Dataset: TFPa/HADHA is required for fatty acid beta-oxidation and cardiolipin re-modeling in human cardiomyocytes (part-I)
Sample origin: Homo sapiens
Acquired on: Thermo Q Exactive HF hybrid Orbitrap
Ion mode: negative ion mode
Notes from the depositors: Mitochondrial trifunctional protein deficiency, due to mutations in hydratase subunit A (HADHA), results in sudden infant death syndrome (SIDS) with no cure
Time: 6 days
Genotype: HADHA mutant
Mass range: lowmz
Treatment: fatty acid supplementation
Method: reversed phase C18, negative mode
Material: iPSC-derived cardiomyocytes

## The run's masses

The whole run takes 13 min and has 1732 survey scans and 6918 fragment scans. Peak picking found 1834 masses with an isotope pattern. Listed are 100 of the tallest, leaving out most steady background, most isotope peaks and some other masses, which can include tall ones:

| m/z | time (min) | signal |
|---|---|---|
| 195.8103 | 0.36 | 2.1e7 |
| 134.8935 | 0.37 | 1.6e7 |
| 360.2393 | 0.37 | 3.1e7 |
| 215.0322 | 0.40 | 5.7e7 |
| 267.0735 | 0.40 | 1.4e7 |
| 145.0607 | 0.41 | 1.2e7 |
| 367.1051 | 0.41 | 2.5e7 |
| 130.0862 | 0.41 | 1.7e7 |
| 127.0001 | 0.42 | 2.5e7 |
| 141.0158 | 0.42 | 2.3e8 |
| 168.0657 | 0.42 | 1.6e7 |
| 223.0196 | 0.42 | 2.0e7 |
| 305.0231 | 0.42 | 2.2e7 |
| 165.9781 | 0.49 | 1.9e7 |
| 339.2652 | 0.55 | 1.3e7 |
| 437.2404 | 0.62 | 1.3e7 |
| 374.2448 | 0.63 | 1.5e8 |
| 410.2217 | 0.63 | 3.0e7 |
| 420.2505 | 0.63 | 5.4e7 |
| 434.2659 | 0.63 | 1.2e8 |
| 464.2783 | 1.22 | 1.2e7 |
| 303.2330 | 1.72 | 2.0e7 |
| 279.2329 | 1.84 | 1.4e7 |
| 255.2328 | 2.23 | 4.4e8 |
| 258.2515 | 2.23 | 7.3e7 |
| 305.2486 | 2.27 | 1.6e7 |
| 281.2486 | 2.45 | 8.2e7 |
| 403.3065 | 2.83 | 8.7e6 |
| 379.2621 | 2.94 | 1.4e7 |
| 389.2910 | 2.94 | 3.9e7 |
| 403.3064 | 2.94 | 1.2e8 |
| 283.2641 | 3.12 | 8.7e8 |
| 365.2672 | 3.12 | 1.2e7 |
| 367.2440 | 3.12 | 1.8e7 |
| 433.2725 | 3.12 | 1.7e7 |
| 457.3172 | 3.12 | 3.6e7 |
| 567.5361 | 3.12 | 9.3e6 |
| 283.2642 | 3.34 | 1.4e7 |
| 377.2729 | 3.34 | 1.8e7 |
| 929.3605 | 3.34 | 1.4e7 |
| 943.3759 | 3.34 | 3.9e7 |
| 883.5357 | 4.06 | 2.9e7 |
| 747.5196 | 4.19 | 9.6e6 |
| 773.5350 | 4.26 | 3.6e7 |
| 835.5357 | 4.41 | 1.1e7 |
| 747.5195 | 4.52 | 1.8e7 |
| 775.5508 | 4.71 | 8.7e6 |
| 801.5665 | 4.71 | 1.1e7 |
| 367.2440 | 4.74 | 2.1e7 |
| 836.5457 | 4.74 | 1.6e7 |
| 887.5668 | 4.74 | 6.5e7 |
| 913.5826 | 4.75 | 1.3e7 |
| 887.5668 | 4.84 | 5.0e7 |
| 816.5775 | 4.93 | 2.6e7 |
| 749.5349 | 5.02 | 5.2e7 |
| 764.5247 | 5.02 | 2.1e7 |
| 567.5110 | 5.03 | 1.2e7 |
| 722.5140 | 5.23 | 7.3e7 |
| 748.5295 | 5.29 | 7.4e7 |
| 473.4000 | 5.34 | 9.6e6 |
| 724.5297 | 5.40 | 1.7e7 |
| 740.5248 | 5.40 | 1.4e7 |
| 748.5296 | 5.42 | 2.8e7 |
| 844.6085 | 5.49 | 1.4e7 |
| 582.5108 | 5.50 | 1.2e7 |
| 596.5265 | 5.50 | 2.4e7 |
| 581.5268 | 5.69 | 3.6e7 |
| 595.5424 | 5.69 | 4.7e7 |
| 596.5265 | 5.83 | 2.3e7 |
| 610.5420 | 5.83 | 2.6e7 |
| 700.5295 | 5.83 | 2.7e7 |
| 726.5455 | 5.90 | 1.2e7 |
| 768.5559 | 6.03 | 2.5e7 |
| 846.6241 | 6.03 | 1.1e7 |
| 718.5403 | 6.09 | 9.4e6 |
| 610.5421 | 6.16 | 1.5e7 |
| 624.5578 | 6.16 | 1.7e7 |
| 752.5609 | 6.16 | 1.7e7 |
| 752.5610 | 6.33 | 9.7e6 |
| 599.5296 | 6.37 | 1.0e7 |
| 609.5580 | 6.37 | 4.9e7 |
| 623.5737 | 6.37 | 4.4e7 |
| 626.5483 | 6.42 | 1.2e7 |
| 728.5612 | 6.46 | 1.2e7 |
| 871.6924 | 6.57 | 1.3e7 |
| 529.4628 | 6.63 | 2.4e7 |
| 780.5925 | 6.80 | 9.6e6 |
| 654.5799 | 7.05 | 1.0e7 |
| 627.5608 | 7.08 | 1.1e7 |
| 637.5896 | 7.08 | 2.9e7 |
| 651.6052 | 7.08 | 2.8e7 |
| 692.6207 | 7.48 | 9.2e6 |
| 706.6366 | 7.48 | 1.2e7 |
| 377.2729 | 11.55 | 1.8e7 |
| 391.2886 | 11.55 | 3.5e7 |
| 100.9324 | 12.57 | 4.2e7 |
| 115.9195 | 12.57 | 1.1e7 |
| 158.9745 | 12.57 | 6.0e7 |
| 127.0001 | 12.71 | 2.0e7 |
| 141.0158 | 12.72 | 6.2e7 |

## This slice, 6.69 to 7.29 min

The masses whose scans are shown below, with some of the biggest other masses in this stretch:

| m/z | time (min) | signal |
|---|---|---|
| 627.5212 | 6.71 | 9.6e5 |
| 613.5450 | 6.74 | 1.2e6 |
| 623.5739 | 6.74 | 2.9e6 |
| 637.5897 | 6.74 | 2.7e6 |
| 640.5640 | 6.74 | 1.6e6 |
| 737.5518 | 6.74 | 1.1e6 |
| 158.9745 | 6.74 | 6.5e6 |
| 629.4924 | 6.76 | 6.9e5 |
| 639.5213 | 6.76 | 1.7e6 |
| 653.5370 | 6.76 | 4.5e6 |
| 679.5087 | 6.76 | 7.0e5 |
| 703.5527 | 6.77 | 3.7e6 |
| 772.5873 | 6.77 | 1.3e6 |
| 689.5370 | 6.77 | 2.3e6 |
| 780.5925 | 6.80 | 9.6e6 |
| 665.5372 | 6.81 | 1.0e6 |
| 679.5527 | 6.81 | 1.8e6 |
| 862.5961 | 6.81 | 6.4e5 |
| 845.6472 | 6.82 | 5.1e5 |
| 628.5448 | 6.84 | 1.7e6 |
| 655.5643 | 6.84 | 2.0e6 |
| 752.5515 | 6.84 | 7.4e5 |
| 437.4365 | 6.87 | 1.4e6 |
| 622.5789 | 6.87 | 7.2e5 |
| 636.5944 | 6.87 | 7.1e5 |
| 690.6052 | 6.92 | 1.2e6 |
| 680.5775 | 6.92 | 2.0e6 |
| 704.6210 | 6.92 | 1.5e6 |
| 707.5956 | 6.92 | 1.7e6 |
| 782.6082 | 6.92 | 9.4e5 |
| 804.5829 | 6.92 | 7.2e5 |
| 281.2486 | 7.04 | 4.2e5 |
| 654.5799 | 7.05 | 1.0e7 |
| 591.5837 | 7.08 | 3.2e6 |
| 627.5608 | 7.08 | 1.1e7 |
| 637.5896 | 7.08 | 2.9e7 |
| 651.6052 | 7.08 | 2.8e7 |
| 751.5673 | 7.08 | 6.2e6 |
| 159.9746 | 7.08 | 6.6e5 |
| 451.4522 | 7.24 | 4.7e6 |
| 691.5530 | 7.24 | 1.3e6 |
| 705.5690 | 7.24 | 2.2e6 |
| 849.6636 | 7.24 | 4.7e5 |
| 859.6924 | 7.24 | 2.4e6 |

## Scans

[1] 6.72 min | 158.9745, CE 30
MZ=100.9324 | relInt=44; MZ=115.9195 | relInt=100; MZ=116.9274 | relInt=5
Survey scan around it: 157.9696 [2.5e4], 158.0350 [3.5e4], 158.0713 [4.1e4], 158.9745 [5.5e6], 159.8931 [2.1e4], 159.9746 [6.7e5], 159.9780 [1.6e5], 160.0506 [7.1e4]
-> Reads as inorganic or metal-containing ion. Confidence 0.80.

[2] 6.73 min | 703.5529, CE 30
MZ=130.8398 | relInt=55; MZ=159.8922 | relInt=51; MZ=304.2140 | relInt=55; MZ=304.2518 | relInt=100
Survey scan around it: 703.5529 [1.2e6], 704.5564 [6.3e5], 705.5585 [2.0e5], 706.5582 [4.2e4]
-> Best ion formula, uncertain: C43H75O7-. A better scan would help confirm this. Much of the strong signal is not assigned to this ion.

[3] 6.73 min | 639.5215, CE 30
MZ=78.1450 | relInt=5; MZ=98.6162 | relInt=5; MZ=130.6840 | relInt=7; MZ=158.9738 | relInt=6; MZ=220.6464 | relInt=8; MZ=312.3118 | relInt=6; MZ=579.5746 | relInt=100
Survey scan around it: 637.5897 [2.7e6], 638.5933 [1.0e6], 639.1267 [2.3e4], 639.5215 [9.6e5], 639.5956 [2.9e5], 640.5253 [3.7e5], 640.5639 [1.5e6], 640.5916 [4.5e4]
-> Reads as inorganic or metal-containing ion. A better scan would help confirm this. Confidence 0.78.

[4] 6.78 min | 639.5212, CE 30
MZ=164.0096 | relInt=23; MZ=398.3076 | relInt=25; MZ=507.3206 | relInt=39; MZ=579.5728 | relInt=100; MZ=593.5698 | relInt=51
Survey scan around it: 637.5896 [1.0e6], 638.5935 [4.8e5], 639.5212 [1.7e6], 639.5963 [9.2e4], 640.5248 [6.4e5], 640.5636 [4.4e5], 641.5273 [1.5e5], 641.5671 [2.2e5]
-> Reads as inorganic or metal-containing ion. A better scan would help confirm this. Confidence 0.78.

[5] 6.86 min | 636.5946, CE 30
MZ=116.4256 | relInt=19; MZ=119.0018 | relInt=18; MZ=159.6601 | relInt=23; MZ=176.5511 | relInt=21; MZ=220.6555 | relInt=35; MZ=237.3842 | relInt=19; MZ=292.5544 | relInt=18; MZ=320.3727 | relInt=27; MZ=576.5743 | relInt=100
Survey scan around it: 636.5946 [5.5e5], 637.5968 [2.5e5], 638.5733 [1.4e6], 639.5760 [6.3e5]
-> Ion formula C40H78NO4-; adduct and structure open. Much of the strong signal is not assigned to this ion.

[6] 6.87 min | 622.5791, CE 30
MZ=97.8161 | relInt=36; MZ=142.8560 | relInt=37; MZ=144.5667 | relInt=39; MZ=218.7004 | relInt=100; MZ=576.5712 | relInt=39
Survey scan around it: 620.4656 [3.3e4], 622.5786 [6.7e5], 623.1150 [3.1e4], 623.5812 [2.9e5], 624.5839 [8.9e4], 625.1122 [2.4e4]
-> Best ion formula, uncertain: C39H76NO4-. A better scan would help confirm this. Much of the strong signal is not assigned to this ion.

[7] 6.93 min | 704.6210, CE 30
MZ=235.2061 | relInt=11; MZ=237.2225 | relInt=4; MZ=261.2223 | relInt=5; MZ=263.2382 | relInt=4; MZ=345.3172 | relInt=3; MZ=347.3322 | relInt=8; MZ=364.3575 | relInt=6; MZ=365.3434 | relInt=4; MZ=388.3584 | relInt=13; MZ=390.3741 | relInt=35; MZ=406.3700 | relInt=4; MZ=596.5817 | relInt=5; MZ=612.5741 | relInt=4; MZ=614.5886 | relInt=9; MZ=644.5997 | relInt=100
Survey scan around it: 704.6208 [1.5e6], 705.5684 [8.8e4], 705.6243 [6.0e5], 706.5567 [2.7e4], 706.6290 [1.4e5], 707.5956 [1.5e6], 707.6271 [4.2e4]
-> A weak lead: Cer 42:3;O2, C42H79NO3, [M+CH3COO]-. Confidence 0.61.
Fragment ions: 644.5997 C42H78NO3- loss of C2H4O2; 614.5886 C41H76NO2- loss of C3H6O3; 612.5741 C41H74NO2- loss of C3H8O3; 406.3700 C26H48NO2-; 390.3741 C26H48NO-; 388.3584 C26H46NO-; 365.3434 C24H45O2-; 364.3575 C24H46NO-; 347.3322 C24H43O-; 261.2223 C18H29O-; 235.2061 C16H27O-

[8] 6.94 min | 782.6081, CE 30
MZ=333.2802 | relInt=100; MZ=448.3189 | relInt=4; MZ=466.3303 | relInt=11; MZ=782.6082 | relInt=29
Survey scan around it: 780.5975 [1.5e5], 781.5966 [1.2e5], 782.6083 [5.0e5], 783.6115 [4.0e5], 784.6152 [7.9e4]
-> Ion C45H85NO7P-, likely [M-H]- of C45H86NO7P; structure open. Confidence 0.92. Likely class: Glycerophospholipids. A better scan would help confirm this.
Fragment ions: 782.6082 C45H85NO7P- precursor; 466.3303 C23H49NO6P-; 448.3189 C23H47NO5P-; 333.2802 C22H37O2-

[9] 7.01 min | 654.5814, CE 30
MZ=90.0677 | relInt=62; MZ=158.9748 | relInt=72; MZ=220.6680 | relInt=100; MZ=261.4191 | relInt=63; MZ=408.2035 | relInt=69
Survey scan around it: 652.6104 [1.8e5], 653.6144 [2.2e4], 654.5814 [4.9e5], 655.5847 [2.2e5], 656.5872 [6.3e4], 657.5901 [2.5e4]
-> Reads as inorganic or metal-containing ion. A better scan would help confirm this. Confidence 0.78.

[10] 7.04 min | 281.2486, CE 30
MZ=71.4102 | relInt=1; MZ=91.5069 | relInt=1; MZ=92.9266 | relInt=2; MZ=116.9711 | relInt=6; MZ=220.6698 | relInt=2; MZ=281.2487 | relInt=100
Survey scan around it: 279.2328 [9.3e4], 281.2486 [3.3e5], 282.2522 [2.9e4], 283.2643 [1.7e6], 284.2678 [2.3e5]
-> Reads as inorganic or metal-containing ion. A better scan would help confirm this. Confidence 0.78.

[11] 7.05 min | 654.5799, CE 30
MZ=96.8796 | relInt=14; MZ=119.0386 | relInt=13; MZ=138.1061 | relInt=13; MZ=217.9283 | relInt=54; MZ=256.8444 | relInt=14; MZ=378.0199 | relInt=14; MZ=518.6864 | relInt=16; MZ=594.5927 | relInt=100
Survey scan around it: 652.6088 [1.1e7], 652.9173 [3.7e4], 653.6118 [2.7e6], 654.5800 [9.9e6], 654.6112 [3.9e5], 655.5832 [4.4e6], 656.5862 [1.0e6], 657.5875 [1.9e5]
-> Reads as inorganic or metal-containing ion. Confidence 0.65.

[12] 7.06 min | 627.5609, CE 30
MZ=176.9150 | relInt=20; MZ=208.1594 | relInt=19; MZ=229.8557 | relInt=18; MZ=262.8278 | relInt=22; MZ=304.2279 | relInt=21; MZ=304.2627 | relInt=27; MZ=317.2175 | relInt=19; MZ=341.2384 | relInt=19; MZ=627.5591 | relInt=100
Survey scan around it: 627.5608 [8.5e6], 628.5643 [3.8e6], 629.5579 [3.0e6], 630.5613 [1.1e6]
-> Ion formula C38H76ClN2O2-; adduct and structure open. Another ion of the same compound would help confirm this.

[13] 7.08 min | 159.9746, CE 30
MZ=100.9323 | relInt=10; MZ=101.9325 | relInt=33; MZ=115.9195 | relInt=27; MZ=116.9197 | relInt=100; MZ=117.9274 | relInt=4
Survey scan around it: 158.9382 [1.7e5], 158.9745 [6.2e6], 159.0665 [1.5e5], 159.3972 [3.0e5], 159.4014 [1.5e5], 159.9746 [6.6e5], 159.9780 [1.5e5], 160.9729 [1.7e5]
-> Reads as inorganic or metal-containing ion. Confidence 0.80.

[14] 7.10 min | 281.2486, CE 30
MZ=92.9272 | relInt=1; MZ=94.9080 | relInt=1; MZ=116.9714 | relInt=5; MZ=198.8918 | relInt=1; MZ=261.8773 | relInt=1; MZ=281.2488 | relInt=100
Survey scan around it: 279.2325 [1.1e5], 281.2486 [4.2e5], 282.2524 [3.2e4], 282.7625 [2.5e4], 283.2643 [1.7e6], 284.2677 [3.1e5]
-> Reads as inorganic or metal-containing ion. A better scan would help confirm this. Confidence 0.78.

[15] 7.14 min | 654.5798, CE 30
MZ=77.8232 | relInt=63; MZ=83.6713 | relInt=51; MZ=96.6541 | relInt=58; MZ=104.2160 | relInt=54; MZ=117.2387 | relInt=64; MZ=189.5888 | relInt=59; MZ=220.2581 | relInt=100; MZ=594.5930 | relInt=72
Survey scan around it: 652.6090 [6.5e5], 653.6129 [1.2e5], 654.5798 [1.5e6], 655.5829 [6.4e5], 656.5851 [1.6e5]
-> Reads as inorganic or metal-containing ion. A better scan would help confirm this. Confidence 0.78.

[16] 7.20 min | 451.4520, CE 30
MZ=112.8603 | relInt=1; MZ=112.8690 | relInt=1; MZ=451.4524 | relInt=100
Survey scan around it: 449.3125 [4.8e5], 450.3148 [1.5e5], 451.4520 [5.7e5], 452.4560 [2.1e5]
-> Best ion formula, uncertain: C30H59O2-.

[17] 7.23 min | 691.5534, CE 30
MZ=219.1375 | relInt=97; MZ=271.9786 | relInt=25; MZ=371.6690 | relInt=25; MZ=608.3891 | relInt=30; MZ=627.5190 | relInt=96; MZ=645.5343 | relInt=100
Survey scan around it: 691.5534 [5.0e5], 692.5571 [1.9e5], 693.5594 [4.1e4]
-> Reads as inorganic or metal-containing ion. Confidence 0.65.

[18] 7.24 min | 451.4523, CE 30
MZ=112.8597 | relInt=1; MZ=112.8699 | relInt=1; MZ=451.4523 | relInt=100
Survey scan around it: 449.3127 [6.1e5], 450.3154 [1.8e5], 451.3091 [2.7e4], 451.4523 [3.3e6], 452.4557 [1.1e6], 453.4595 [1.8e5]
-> Best ion formula, uncertain: C30H59O2-.

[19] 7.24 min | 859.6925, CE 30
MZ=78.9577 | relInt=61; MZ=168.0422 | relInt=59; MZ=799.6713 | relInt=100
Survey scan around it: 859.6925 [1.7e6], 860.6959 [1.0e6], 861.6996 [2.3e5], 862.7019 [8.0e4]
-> Fragments are those of a sphingomyelin. Mass fits SM 42:1;O2, C47H95N2O6P, as [M+HCOO]-. Sum composition; the individual chains are not resolved.
Fragment ions: 799.6713 C46H92N2O6P- loss of C2H4O2; 168.0422 C4H11NO4P-

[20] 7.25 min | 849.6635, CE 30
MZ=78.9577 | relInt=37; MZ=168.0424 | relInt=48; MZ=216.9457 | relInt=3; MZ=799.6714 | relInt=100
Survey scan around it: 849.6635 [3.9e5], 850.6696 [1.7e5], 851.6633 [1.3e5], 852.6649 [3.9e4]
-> Appears at about the same time as scan 19, and together they fit one molecule, C47H95N2O6P, as [M+HCOO]- there and [M+Cl]- here. That would make the ion C47H95ClN2O6P-.

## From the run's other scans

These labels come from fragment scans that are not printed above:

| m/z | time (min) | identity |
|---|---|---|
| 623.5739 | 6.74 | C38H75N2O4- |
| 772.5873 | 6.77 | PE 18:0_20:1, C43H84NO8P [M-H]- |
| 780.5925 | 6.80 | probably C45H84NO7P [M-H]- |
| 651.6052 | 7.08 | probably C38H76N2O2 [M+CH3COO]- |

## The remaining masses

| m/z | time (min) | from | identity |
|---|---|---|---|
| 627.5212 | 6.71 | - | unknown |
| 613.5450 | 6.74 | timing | probably [M+Cl]- of the molecule that gives 623.5739 (C37H74N2O2) |
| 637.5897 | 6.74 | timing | probably [M+CH3COO]- of the molecule that gives 623.5739 (C37H74N2O2) |
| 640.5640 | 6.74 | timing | probably [M+NO3]- of the molecule that gives 623.5739 (C37H74N2O2) |
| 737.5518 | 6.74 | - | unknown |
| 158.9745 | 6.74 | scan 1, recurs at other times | probably an inorganic or metal-containing ion (perhaps background, or a peak's tail) |
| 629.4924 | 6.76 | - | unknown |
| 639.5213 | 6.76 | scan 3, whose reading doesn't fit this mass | unknown |
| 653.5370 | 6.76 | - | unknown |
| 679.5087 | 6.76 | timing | probably [M+Cl]- of the molecule that gives 703.5527 (tentatively C41H72O5) |
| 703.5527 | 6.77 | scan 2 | tentatively C43H75O7- (the spectrum may be mixed), which with 689.5370 and 679.5087 fits [M+CH3COO]- of C41H72O5 |
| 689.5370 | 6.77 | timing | probably [M+HCOO]- of the molecule that gives 703.5527 (tentatively C41H72O5) |
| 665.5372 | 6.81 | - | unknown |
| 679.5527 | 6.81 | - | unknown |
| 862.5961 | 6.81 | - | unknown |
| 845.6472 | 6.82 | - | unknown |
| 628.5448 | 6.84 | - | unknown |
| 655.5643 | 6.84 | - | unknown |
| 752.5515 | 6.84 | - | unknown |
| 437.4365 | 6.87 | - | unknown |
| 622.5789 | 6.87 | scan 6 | tentatively C39H76NO4- (the spectrum may be mixed) |
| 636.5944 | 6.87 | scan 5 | probably C40H78NO4- (the spectrum may be mixed) |
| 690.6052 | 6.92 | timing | probably [M+HCOO]- of the molecule that gives 704.6210 (tentatively Cer 42:3;O2) |
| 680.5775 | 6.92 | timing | probably [M+Cl]- of the molecule that gives 704.6210 (tentatively Cer 42:3;O2) |
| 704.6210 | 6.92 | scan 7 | tentatively Cer 42:3;O2, C42H79NO3 [M+CH3COO]- |
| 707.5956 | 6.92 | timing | probably [M+NO3]- of the molecule that gives 704.6210 (tentatively Cer 42:3;O2) |
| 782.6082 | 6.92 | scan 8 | probably C45H86NO7P [M-H]- |
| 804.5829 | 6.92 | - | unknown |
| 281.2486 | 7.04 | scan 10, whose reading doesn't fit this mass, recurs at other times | unknown (perhaps background, or a peak's tail) |
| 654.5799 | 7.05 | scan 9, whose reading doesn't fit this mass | unknown |
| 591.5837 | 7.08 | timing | probably [M-H]- of the molecule that gives 651.6052 (C38H76N2O2) |
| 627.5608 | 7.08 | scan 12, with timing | probably [M+Cl]- of the molecule that gives 651.6052 (C38H76N2O2) |
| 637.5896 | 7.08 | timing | probably [M+HCOO]- of the molecule that gives 651.6052 (C38H76N2O2) |
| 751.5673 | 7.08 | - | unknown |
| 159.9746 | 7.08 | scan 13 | probably an inorganic or metal-containing ion |
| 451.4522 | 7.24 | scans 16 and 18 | tentatively C30H59O2- |
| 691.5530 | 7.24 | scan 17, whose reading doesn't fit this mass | unknown |
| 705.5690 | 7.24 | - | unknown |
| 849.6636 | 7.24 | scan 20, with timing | probably [M+Cl]- of the molecule that gives 859.6924 (SM 42:1;O2) |
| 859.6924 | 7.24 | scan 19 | SM 42:1;O2, C47H95N2O6P [M+HCOO]- |

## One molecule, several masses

- At 6.74 min, 4 masses probably come from one molecule, C37H74N2O2: 623.5739 [M+HCOO]-, 637.5897 [M+CH3COO]-, 613.5450 [M+Cl]- and 640.5640 [M+NO3]-.
- At 6.77 min, 3 masses probably come from one molecule, C41H72O5: 703.5527 [M+CH3COO]-, 689.5370 [M+HCOO]- and 679.5087 [M+Cl]-.
- At 6.92 min, 4 masses probably come from one molecule, tentatively Cer 42:3;O2 (C42H79NO3): 704.6210 [M+CH3COO]-, 690.6052 [M+HCOO]-, 680.5775 [M+Cl]- and 707.5956 [M+NO3]-.
- At 7.08 min, 4 masses probably come from one molecule, C38H76N2O2: 651.6052 [M+CH3COO]-, 591.5837 [M-H]-, 637.5896 [M+HCOO]- and 627.5608 [M+Cl]-.
- At 7.24 min, 2 masses probably come from one molecule, SM 42:1;O2 (C47H95N2O6P): 859.6924 [M+HCOO]- and 849.6636 [M+Cl]-.